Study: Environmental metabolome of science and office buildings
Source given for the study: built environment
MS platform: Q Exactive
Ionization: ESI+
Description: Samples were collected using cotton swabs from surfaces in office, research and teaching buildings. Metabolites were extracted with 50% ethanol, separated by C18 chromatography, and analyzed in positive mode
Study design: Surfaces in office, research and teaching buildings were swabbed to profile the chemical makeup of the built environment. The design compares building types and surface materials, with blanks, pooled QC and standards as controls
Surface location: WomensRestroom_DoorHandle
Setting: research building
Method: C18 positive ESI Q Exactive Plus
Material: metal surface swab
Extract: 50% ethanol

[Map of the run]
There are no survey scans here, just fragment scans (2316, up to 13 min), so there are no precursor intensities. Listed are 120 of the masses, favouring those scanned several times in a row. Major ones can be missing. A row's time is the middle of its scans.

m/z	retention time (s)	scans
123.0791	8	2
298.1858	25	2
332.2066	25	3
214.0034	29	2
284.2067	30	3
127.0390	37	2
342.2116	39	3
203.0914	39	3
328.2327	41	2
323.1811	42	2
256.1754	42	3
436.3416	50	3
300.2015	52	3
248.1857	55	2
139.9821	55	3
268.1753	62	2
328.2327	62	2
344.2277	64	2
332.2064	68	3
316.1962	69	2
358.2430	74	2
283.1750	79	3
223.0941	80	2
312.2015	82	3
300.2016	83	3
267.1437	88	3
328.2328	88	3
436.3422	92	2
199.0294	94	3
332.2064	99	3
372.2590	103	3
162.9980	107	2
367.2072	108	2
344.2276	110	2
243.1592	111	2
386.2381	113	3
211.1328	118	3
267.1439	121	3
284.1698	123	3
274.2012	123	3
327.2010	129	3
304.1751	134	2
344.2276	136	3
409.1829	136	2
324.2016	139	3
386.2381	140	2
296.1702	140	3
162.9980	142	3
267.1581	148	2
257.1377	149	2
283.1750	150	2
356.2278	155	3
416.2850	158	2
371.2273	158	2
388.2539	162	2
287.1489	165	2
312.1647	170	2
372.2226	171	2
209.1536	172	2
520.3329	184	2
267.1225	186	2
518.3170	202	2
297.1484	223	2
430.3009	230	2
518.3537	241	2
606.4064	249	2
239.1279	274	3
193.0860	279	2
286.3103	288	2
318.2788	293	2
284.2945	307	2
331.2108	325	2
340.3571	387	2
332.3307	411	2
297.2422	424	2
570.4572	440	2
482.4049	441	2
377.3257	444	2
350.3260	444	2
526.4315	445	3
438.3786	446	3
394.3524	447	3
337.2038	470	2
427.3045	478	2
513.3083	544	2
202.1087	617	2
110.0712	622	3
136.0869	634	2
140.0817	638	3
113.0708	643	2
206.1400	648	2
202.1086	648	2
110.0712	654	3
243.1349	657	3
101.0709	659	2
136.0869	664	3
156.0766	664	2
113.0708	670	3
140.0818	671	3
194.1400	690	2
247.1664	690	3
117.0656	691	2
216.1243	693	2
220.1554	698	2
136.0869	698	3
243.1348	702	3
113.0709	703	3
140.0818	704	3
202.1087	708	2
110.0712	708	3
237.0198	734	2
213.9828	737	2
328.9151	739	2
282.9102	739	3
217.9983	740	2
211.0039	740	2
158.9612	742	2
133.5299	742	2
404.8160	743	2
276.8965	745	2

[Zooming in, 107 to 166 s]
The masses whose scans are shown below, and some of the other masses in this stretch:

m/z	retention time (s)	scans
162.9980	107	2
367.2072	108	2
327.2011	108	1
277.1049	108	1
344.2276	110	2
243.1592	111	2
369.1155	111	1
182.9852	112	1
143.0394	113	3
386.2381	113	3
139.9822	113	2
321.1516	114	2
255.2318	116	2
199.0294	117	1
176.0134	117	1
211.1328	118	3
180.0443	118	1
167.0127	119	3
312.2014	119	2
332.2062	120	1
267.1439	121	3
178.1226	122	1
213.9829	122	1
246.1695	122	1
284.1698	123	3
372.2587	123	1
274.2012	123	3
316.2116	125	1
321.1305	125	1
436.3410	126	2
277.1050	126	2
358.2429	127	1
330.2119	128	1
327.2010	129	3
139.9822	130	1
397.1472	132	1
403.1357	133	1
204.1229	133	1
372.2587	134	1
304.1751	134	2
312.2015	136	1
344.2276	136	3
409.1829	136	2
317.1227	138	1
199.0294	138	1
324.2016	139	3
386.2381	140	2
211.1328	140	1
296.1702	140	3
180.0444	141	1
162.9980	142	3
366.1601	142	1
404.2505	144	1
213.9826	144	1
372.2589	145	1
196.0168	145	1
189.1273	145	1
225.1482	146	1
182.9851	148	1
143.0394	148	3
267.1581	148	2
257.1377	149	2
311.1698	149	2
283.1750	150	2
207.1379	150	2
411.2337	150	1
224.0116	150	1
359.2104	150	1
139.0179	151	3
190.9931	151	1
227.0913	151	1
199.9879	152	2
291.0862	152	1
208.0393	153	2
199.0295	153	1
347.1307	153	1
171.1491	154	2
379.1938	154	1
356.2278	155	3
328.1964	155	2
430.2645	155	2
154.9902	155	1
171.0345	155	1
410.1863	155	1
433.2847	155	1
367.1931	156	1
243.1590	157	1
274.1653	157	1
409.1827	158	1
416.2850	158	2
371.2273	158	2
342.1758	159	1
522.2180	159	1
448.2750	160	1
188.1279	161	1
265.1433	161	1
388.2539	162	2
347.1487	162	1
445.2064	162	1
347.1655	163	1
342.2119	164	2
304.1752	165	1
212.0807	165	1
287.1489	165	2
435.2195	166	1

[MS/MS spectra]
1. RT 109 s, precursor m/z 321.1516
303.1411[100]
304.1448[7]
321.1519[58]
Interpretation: Candidate ion formulas, none certain: C12H26NaO8+ 0.28; C18H25O3S+ 0.19. Neutral losses: H2O to 303.1411.

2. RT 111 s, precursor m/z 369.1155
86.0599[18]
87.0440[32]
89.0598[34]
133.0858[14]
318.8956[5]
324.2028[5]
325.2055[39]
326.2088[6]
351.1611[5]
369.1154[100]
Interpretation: Best ion formula, uncertain: C15H22NaO9+. A better scan would help confirm this.
Peak assignments: 87.0440 C4H7O2+ | 89.0598 C4H9O2+ | 369.1154 precursor
Chance of each structure for C15H22O9 [M+Na]+: aucubin, OCC1=CC(O)C2C=COC(OC3OC(CO)C(O)C(O)C3O)C12 0.22 | not listed 0.78

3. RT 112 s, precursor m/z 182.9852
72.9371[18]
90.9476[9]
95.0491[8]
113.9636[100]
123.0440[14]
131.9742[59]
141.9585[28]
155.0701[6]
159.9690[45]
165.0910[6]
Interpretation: Likely inorganic or metal-containing ion.

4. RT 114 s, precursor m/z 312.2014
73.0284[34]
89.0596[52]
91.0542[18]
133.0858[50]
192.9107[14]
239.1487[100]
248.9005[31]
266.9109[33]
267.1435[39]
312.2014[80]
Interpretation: Ion C13H30NO7+, likely [M+NH4]+ of C13H26O7; structure open. A better scan would help confirm this.
Peak assignments: 73.0284 C3H5O2+ | 89.0596 C4H9O2+ | 91.0542 C7H7+ | 239.1487 C10H23O6+ (loss of C3H7NO) | 267.1435 C11H23O7+ (loss of C2H7N) | 312.2014 precursor

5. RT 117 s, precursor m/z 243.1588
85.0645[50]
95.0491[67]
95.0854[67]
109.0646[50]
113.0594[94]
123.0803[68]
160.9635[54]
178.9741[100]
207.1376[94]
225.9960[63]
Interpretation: Ion C13H23O4+, likely [M+H]+ of C13H22O4; structure open.
Peak assignments: 85.0645 C5H9O+ | 95.0491 C6H7O+ | 95.0854 C7H11+ | 109.0646 C7H9O+ | 113.0594 C6H9O2+ | 123.0803 C8H11O+ | 207.1376 C13H19O2+ (loss of 2 H2O)

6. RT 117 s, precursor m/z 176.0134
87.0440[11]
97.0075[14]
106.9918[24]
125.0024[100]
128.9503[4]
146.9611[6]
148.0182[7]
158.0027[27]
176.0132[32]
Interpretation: Neutral losses: H2O to 158.0027.

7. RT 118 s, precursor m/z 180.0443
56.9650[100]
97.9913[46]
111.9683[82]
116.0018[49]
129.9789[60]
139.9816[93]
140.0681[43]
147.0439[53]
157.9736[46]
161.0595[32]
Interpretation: Not annotated.

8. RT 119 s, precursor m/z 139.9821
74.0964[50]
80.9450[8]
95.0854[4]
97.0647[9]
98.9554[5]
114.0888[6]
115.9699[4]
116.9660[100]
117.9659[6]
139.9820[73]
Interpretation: Likely inorganic or metal-containing ion. A better scan would help confirm this.

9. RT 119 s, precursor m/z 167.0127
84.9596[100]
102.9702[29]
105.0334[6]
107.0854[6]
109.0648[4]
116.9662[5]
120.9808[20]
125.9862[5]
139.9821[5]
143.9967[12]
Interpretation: Likely inorganic or metal-containing ion.

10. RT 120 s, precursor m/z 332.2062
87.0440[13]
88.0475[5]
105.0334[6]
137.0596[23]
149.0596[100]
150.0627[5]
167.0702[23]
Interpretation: Ion C16H30NO6+, likely [M+NH4]+ of C16H26O6; structure open. A better scan would help confirm this.
Peak assignments: 87.0440 C4H7O2+ | 105.0334 C7H5O+ | 137.0596 C8H9O2+ | 149.0596 C9H9O2+ | 167.0702 C9H11O3+

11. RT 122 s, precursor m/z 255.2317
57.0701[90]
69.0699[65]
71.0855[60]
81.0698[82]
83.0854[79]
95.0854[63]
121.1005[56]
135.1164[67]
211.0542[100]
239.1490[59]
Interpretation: The ion is C16H31O2+.
Peak assignments: 57.0701 C4H9+ | 69.0699 C5H9+ | 71.0855 C5H11+ | 81.0698 C6H9+ | 83.0854 C6H11+ | 95.0854 C7H11+ | 121.1005 C9H13+ | 135.1164 C10H15+

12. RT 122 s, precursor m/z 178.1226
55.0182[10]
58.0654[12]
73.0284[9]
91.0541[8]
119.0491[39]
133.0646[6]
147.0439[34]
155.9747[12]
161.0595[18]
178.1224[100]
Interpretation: The ion is C11H16NO+.

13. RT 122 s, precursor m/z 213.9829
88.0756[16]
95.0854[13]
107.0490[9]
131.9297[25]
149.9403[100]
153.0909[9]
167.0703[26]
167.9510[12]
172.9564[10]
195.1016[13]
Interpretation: Unassigned.

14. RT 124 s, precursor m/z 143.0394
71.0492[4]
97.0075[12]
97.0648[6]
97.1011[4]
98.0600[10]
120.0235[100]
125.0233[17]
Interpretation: Low-mass fragments fit 98.0600 C5H8NO+, 97.0648 C6H9O+.

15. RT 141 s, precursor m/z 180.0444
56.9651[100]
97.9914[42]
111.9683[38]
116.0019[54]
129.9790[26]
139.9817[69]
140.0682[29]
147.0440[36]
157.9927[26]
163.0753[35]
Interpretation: Unassigned.

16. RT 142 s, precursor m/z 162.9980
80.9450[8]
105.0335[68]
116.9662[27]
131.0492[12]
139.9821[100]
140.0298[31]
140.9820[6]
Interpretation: Likely inorganic or metal-containing ion. A better scan would help confirm this.

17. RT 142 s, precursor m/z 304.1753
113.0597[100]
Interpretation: Likely C=C(C)C(=O)OCCOCCOCCOC(=O)C(=C)C (C14H22O6, [M+NH4]+). Likely class: Carboxylic acids and derivatives.
Peak assignments: 113.0597 C6H9O2+
Chance of each structure for C14H22O6 [M+NH4]+: C=C(C)C(=O)OCCOCCOCCOC(=O)C(=C)C 0.75 | not listed 0.25

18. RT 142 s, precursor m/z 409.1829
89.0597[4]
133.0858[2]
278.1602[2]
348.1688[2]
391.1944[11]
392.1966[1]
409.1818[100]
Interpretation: Best ion formula, uncertain: C16H34KO9+. Another ion of the same compound would help confirm this.

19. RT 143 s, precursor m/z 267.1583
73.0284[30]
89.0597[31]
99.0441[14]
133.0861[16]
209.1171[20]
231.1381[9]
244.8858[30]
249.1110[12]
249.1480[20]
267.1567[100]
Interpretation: Neutral losses: H2O to 249.1480, 2 H2O to 231.1381. Low-mass fragments fit 99.0441 C5H7O2+, 89.0597 C4H9O2+, 73.0284 C3H5O2+.

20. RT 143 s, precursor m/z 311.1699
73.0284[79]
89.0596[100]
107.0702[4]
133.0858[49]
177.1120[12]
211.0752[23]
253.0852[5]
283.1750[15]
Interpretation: [M+H]+ of C13H26O8; best candidate, uncertain: O=COCCOCCOCCOCCOCCOCCO. Likely class: Carboxylic acids and derivatives.
Peak assignments: 73.0284 C3H5O2+ | 89.0596 C4H9O2+ | 107.0702 C4H11O3+ | 283.1750 C12H27O7+ (loss of CO)
Chance of each structure for C13H26O8 [M+H]+: O=COCCOCCOCCOCCOCCOCCO 0.70 | O=C(O)CCOCCOCCOCCOCCOCCO 0.03 | not listed 0.27

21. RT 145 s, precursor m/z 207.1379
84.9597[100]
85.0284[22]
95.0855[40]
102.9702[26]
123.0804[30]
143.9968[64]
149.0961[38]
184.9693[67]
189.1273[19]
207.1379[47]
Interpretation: The ion is C13H19O2+. Much of the strong signal is not assigned to this ion.

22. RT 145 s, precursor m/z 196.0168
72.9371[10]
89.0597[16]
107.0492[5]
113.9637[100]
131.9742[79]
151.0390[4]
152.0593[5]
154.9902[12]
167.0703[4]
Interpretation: Probably not a sample metabolite as such: iron adduct ion, FeC6H10N3O+.

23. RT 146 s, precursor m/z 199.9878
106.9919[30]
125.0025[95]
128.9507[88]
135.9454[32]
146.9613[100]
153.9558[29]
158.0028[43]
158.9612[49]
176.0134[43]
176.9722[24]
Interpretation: Probably not a sample metabolite as such: iron adduct ion, FeC5H8N2O3+.

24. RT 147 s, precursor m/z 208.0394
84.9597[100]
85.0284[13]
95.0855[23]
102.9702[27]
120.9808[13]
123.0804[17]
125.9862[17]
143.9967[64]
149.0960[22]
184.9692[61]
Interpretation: Low-mass fragments fit 85.0284 C4H5O2+.

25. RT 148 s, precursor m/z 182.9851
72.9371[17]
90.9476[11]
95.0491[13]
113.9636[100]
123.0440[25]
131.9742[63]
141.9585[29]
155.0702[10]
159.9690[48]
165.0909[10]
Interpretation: Probably not a sample metabolite as such: iron adduct ion, FeC5H7N2O2+. A better scan would help confirm this.

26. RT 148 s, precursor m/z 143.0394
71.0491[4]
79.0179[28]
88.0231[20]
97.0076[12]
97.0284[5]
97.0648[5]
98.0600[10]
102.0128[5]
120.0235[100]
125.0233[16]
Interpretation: Low-mass fragments fit 98.0600 C5H8NO+.

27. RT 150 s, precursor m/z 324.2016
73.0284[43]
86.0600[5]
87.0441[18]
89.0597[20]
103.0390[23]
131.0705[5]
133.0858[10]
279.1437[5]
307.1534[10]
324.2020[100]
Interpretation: Best ion formula, uncertain: C14H30NO7+. Another ion of the same compound would help confirm this.
Peak assignments: 73.0284 C3H5O2+ | 86.0600 C4H8NO+ | 87.0441 C4H7O2+ | 89.0597 C4H9O2+ | 103.0390 C4H7O3+ | 131.0705 C6H11O3+ | 279.1437 C12H23O7+ (loss of C2H7N) | 324.2020 precursor

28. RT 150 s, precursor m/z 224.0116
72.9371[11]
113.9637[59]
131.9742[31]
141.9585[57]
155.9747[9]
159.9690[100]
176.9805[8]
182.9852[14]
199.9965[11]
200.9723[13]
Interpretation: Probably not a sample metabolite as such: iron adduct ion, FeC7H10N3O2+.

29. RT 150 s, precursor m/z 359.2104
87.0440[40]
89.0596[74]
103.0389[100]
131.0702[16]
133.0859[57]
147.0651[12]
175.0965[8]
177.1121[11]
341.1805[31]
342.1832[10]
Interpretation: Low-mass fragments fit 147.0651 C6H11O4+, 131.0702 C6H11O3+, 103.0389 C4H7O3+, 89.0596 C4H9O2+, 87.0440 C4H7O2+.

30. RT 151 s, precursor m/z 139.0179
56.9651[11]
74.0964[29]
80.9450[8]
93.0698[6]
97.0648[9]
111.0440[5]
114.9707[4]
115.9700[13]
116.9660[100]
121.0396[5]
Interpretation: Unknown.

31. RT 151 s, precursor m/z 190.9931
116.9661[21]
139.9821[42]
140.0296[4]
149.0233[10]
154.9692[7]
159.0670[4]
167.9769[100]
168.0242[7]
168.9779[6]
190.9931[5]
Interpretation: Likely inorganic or metal-containing ion.

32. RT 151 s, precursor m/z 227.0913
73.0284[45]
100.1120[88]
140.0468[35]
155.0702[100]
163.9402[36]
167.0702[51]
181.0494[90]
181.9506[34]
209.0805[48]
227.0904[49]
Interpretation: [M+H]+ of C11H14O5; a weak lead is COc1cc(C(=O)CCO)cc(OC)c1O or something close to it. Likely class: Organooxygen compounds.
Peak assignments: 73.0284 C3H5O2+ | 140.0468 C7H8O3+• | 155.0702 C8H11O3+ (loss of C3H4O2) | 167.0702 C9H11O3+ (loss of C2H4O2) | 181.0494 C9H9O4+ (loss of C2H6O) | 209.0805 C11H13O4+ (loss of H2O) | 227.0904 precursor
Chance of each structure for C11H14O5 [M+H]+: COc1cc(C(=O)CCO)cc(OC)c1O 0.39 | 3-hydroxy-1-(3-hydroxy-4,5-dimethoxyphenyl)propan-1-one, COc1cc(C(=O)CCO)cc(O)c1OC 0.04 | not listed 0.57

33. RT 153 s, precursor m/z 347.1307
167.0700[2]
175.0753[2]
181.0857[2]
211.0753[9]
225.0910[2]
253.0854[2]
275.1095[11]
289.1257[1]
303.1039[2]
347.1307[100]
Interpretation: Ion C13H24NaO9+, likely [M+Na]+ of C13H24O9; structure open. Another ion of the same compound would help confirm this.
Peak assignments: 167.0700 C9H11O3+ | 175.0753 C11H11O2+ | 181.0857 C10H13O3+ | 275.1095 C10H20NaO7+ (loss of C3H4O2) | 289.1257 C11H22NaO7+ (loss of C2H2O2) | 303.1039 C11H20NaO8+ (loss of C2H4O) | 347.1307 precursor

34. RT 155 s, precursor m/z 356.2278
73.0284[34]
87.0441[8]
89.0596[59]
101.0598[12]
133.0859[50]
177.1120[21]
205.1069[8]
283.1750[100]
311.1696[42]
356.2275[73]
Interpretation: Best ion formula, uncertain: C15H34NO8+.
Peak assignments: 73.0284 C3H5O2+ | 87.0441 C4H7O2+ | 89.0596 C4H9O2+ | 101.0598 C5H9O2+ | 283.1750 C12H27O7+ (loss of C3H7NO) | 311.1696 C13H27O8+ (loss of C2H7N) | 356.2275 precursor
Chance of each structure for C15H30O8 [M+NH4]+: CCOC(=O)CCOCCOCCOCCOCCOCCO 0.06 | O=CCCOCCOCCOCCOCCOCCOCCO (in silico) 0.05 | OCCOCCOCCOCCOCCOCCOCC1CO1 0.04 | not listed 0.85

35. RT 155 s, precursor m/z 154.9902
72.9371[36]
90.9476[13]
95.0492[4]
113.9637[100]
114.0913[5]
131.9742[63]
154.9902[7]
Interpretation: Likely inorganic or metal-containing ion.

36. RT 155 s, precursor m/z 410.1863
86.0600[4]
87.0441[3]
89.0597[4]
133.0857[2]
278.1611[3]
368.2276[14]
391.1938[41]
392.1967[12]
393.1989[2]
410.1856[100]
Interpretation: Low-mass fragments fit 89.0597 C4H9O2+, 87.0441 C4H7O2+, 86.0600 C4H8NO+.

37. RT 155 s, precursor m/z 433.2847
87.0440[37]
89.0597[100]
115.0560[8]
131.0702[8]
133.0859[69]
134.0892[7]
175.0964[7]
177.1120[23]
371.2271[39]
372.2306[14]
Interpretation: Low-mass fragments fit 131.0702 C6H11O3+, 89.0597 C4H9O2+, 87.0440 C4H7O2+.

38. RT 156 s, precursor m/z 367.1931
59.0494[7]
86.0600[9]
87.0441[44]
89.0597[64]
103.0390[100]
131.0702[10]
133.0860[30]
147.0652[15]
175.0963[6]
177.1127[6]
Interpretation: Candidate ion formulas, none certain: C20H31O4S+ 0.22. Low-mass fragments fit 147.0652 C6H11O4+, 131.0702 C6H11O3+, 103.0390 C4H7O3+, 89.0597 C4H9O2+, 87.0441 C4H7O2+, 86.0600 C4H8NO+, 59.0494 C3H7O+.

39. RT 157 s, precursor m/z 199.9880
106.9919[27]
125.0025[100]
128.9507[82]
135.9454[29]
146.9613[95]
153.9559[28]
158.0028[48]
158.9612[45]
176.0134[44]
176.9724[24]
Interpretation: Probably not a sample metabolite as such: iron adduct ion, FeC5H8N2O3+.

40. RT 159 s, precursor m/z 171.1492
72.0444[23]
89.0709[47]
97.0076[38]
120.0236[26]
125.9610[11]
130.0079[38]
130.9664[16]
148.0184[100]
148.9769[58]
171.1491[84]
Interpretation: The ion is C9H19N2O+. A better scan would help confirm this. Much of the strong signal is not assigned to this ion.

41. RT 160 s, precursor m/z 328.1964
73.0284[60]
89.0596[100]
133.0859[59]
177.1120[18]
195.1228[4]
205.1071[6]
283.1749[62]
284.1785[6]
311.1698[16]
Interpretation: Likely O=COCCOCCOCCOCCOCCOCCO (C13H26O8, [M+NH4]+). Likely class: Carboxylic acids and derivatives.
Peak assignments: 73.0284 C3H5O2+ | 89.0596 C4H9O2+ | 195.1228 C8H19O5+ | 283.1749 C12H27O7+ (loss of CH3NO) | 311.1698 C13H27O8+ (loss of NH3)
Chance of each structure for C13H26O8 [M+NH4]+: O=COCCOCCOCCOCCOCCOCCO 0.75 | not listed 0.25

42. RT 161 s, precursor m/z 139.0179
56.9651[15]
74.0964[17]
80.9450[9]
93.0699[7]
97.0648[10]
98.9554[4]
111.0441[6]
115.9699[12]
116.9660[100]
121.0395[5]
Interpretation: Unknown.

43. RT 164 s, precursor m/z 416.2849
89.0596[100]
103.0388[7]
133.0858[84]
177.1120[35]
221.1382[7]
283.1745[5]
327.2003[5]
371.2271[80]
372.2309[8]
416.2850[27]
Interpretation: Ion C18H42NO9+, likely [M+NH4]+ of C18H38O9; structure open. Likely class: Organooxygen compounds.
Peak assignments: 89.0596 C4H9O2+ | 103.0388 C4H7O3+ | 221.1382 C10H21O5+ | 283.1745 C12H27O7+ | 327.2003 C14H31O8+ (loss of C4H11NO) | 371.2271 C16H35O9+ (loss of C2H7N) | 416.2850 precursor
Chance of each structure for C18H38O9 [M+NH4]+: 3,6,9,12,15,18,21,24-octaoxahexacosan-1-ol, CCOCCOCCOCCOCCOCCOCCOCCOCCO 0.41 | not listed 0.59

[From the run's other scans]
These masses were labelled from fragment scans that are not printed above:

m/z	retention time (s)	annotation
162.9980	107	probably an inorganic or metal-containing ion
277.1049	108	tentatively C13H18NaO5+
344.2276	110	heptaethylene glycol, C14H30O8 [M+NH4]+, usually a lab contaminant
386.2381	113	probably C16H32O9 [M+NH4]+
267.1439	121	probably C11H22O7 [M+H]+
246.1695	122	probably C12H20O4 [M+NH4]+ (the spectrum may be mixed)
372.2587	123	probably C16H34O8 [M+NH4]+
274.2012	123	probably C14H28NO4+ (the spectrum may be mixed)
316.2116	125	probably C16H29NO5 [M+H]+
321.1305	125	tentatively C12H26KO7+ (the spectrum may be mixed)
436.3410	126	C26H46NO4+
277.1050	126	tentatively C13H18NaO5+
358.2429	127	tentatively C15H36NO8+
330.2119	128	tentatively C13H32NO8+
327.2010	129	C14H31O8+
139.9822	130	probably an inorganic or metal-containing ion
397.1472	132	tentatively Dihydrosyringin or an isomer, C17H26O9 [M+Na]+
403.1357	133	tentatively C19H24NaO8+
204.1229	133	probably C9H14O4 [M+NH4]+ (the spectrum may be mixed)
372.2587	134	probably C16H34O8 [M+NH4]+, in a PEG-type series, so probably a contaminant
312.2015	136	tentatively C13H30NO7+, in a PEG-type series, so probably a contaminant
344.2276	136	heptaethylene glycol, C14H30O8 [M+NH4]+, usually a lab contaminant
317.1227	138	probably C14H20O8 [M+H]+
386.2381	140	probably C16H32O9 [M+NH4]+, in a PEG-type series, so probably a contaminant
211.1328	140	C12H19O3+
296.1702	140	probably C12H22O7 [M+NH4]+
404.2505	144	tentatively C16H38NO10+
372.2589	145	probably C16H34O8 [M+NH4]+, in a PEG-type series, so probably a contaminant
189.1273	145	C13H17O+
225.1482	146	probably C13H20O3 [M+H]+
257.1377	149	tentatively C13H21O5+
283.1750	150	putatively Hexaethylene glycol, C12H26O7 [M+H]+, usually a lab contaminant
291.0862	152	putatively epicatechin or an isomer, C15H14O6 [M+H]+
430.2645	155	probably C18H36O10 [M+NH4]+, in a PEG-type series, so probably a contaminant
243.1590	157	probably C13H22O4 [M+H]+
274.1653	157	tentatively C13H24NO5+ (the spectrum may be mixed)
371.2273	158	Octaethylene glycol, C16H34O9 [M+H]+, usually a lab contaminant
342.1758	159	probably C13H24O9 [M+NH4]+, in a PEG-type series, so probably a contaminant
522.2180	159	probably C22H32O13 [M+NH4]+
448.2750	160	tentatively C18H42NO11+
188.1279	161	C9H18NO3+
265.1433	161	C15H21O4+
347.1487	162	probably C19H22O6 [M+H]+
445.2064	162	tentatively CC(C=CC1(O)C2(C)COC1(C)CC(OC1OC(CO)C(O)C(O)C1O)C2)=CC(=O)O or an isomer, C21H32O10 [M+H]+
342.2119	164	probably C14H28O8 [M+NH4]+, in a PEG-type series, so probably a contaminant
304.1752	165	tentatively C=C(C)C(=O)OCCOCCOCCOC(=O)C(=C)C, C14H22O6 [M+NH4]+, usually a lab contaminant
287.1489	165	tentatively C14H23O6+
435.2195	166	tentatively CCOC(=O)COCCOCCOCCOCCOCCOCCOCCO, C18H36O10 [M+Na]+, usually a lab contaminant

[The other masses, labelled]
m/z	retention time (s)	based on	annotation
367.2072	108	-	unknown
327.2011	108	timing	probably [M+H]+ of the molecule that gives 344.2276 (heptaethylene glycol), usually a lab contaminant
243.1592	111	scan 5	probably C13H22O4 [M+H]+
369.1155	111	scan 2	tentatively C15H22NaO9+
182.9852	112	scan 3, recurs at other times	probably an inorganic or metal-containing ion (perhaps background, or a peak's tail)
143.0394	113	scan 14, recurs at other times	unknown (perhaps background, or a peak's tail)
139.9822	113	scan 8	probably an inorganic or metal-containing ion
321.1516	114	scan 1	unknown
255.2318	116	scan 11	C16H31O2+
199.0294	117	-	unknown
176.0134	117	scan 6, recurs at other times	unknown (perhaps background, or a peak's tail)
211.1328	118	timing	probably [M+H-H2O]+ of the molecule that gives 246.1695 (C12H20O4)
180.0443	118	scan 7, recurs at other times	unknown (perhaps background, or a peak's tail)
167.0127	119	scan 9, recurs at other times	probably an inorganic or metal-containing ion (perhaps background, or a peak's tail)
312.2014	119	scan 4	probably C13H26O7 [M+NH4]+
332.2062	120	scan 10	probably C16H26O6 [M+NH4]+
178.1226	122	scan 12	probably C11H16NO+
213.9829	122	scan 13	unknown
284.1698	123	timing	probably [M+NH4]+ of the molecule that gives 267.1439 (C11H22O7)
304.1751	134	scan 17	likely C=C(C)C(=O)OCCOCCOCCOC(=O)C(=C)C, C14H22O6 [M+NH4]+, usually a lab contaminant
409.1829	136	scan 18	tentatively C16H34KO9+
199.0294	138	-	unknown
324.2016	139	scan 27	tentatively C14H30NO7+
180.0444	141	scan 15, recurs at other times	unknown (perhaps background, or a peak's tail)
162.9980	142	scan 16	probably an inorganic or metal-containing ion
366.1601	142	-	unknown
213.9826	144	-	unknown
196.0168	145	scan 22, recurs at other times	probably an iron adduct ion (perhaps background, or a peak's tail)
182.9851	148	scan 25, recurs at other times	probably an iron adduct ion (perhaps background, or a peak's tail)
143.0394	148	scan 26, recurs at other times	unknown (perhaps background, or a peak's tail)
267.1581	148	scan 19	unknown
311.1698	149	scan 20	tentatively O=COCCOCCOCCOCCOCCOCCO, C13H26O8 [M+H]+, usually a lab contaminant
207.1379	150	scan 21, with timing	probably [M+H-H2O]+ of the molecule that gives 225.1482 (C13H20O3)
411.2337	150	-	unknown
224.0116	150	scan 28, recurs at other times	probably an iron adduct ion (perhaps background, or a peak's tail)
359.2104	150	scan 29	unknown
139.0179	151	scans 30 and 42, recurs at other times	unknown (perhaps background, or a peak's tail)
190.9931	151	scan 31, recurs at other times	probably an inorganic or metal-containing ion (perhaps background, or a peak's tail)
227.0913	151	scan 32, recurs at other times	tentatively COc1cc(C(=O)CCO)cc(OC)c1O or an isomer, C11H14O5 [M+H]+ (perhaps background, or a peak's tail)
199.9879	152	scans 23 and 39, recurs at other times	probably an iron adduct ion (perhaps background, or a peak's tail)
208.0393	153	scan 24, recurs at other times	unknown (perhaps background, or a peak's tail)
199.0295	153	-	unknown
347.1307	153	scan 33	probably C13H24O9 [M+Na]+
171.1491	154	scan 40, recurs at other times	probably C9H19N2O+ (the spectrum may be mixed) (perhaps background, or a peak's tail)
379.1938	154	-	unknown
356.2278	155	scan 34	tentatively C15H34NO8+, in a PEG-type series, so probably a contaminant
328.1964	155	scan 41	likely O=COCCOCCOCCOCCOCCOCCO, C13H26O8 [M+NH4]+, usually a lab contaminant
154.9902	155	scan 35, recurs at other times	probably an inorganic or metal-containing ion (perhaps background, or a peak's tail)
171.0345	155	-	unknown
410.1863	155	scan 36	unknown
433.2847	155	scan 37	unknown
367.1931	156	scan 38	unknown
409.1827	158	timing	probably [M+K]+ of the molecule that gives 371.2273 (Octaethylene glycol), usually a lab contaminant
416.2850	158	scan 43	probably C18H38O9 [M+NH4]+, in a PEG-type series, so probably a contaminant
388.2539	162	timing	probably [M+NH4]+ of the molecule that gives 371.2273 (Octaethylene glycol), usually a lab contaminant
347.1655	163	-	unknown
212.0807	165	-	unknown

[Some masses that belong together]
- At 110 s, 2 masses probably come from one molecule, heptaethylene glycol (C14H30O8), usually a lab contaminant: 344.2276 [M+NH4]+ and 327.2011 [M+H]+.
- At 121 s, 2 masses probably come from one molecule, C11H22O7: 267.1439 [M+H]+ and 284.1698 [M+NH4]+.
- At 122 s, 2 masses probably come from one molecule, C12H20O4: 246.1695 [M+NH4]+ and 211.1328 [M+H-H2O]+.
- At 146 s, 2 masses probably come from one molecule, C13H20O3: 225.1482 [M+H]+ and 207.1379 [M+H-H2O]+.
- At 158 s, 3 masses probably come from one molecule, Octaethylene glycol (C16H34O9), usually a lab contaminant: 371.2273 [M+H]+, 388.2539 [M+NH4]+ and 409.1827 [M+K]+.